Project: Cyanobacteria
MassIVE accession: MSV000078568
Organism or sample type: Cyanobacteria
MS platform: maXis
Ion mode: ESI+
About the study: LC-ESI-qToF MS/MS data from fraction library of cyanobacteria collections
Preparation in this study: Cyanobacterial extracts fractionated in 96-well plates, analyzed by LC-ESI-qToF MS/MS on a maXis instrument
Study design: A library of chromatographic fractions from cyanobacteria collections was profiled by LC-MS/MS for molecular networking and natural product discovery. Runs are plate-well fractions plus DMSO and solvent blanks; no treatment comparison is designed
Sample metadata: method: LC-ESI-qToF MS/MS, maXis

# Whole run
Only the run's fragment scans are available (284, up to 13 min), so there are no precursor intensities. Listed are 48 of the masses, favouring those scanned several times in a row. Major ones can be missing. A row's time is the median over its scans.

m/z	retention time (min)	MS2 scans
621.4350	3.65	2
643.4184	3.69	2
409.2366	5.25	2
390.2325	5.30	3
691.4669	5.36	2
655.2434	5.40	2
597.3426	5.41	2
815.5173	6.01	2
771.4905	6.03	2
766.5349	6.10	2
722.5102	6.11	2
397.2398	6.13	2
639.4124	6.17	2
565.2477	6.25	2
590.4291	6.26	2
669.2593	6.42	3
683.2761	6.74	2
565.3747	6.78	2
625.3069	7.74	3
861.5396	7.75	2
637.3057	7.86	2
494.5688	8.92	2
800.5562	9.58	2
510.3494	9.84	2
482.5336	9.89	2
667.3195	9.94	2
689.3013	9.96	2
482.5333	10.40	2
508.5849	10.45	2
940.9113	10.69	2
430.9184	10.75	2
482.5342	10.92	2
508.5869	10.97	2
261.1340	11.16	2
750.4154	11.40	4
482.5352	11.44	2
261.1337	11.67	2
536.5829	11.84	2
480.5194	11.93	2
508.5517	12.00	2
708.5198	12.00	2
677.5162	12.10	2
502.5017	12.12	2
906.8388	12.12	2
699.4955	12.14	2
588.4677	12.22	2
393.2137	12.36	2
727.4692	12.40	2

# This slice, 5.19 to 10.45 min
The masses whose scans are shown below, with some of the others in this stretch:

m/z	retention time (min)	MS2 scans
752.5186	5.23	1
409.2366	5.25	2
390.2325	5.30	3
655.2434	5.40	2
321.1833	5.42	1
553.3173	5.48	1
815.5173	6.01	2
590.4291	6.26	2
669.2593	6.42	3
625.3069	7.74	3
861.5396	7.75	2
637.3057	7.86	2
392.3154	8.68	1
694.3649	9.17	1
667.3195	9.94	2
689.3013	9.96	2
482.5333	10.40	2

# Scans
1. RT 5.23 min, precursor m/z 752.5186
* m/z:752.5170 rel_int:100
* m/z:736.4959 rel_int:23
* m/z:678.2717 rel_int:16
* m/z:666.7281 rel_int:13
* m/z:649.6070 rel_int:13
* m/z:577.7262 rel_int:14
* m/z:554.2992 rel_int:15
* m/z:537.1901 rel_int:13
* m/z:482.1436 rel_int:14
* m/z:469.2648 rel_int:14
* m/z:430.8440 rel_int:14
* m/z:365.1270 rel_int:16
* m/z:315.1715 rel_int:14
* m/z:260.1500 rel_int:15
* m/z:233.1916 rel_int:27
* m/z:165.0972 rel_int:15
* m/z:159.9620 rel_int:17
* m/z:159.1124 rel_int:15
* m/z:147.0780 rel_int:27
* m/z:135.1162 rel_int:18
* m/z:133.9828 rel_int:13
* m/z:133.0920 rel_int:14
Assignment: Ion formula probably C44H72NaO8+. The selected precursor is its M+1 isotope peak.

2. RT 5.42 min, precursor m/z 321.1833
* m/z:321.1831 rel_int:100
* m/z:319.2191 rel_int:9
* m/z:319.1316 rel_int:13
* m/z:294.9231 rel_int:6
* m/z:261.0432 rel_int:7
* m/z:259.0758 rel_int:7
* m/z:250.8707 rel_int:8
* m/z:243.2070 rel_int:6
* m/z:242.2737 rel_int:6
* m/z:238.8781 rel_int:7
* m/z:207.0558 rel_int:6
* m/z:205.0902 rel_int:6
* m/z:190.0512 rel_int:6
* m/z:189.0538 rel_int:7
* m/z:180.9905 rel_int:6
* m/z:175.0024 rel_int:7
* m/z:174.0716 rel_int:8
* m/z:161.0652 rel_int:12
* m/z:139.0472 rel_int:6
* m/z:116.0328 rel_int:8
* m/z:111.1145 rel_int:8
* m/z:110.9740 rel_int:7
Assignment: Ion formula probably C20H26NaO2+. Another ion of the same compound would help confirm this.

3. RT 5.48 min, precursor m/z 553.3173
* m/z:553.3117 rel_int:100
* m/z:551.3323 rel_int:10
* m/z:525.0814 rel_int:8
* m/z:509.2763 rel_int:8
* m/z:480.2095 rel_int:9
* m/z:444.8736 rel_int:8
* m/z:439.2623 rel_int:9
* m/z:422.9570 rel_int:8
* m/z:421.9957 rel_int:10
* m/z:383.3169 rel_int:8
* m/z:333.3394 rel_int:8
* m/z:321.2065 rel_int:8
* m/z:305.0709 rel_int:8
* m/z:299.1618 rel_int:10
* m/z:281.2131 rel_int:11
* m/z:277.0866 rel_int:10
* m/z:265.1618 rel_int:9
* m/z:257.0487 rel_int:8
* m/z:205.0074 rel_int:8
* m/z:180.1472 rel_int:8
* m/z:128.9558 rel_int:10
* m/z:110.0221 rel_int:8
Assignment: Ion formula probably C28H50KO8+. Another ion of the same compound would help confirm this.

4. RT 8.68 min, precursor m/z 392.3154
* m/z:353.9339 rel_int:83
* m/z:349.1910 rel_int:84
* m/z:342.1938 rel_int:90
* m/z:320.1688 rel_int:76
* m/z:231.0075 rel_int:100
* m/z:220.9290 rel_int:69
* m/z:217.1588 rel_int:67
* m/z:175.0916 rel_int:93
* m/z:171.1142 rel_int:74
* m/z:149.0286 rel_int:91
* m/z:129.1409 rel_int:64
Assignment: Ion formula C22H43NNaO3+; adduct and structure open. Another ion of the same compound would help confirm this.

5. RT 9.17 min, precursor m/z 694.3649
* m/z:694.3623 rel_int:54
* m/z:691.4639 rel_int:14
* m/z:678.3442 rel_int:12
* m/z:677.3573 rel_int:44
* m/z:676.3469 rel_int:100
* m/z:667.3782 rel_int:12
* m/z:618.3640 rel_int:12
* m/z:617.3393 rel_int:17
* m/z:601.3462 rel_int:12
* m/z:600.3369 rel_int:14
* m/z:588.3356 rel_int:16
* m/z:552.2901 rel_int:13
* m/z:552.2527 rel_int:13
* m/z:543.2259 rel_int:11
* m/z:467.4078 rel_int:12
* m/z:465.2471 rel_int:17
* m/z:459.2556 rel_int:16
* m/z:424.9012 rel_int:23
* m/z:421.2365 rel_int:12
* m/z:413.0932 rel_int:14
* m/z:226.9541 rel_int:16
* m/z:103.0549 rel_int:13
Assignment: Ion formula probably C40H48N5O6+. A better scan would help confirm this. (p = 0.69).
Annotated peaks: m/z 103.0549 C8H7+ | m/z 543.2259 C30H31N4O6+ | m/z 601.3462 C39H45N4O2+ (loss of CH3NO4) | m/z 676.3469 C40H46N5O5+ (loss of H2O) | m/z 694.3623 precursor

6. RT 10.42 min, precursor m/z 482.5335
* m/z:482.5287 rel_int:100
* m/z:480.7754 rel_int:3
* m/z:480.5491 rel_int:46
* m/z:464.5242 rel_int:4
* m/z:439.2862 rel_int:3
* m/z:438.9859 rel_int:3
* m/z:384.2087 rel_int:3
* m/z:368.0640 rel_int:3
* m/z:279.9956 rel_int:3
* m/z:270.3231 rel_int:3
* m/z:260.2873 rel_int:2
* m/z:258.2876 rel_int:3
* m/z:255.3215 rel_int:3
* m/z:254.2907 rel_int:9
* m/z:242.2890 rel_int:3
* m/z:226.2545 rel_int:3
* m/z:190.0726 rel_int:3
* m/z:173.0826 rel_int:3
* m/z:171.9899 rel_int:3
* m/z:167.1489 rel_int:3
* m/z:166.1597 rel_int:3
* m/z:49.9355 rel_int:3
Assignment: Likely inorganic or metal-containing ion. A better scan would help confirm this. (p = 0.77)

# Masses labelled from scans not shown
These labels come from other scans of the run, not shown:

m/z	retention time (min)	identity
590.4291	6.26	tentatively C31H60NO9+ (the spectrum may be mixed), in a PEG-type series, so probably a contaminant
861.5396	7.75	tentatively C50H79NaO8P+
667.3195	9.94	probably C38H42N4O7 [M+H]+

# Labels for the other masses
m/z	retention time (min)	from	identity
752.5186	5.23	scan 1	perhaps an isotope peak of C44H72NaO8+
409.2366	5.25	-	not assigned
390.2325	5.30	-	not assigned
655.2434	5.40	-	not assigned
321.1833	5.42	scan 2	tentatively C20H26NaO2+
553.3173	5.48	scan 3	tentatively C28H50KO8+
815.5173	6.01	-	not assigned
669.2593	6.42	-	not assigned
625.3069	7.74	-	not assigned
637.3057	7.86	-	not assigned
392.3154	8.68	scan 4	probably C22H43NNaO3+
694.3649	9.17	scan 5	tentatively C40H48N5O6+
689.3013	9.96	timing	probably [M+Na]+ of the molecule that gives 667.3195 (C38H42N4O7)
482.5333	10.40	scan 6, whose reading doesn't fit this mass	not assigned

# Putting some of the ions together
- At 9.94 min, 2 masses probably come from one molecule, C38H42N4O7: 667.3195 [M+H]+ and 689.3013 [M+Na]+.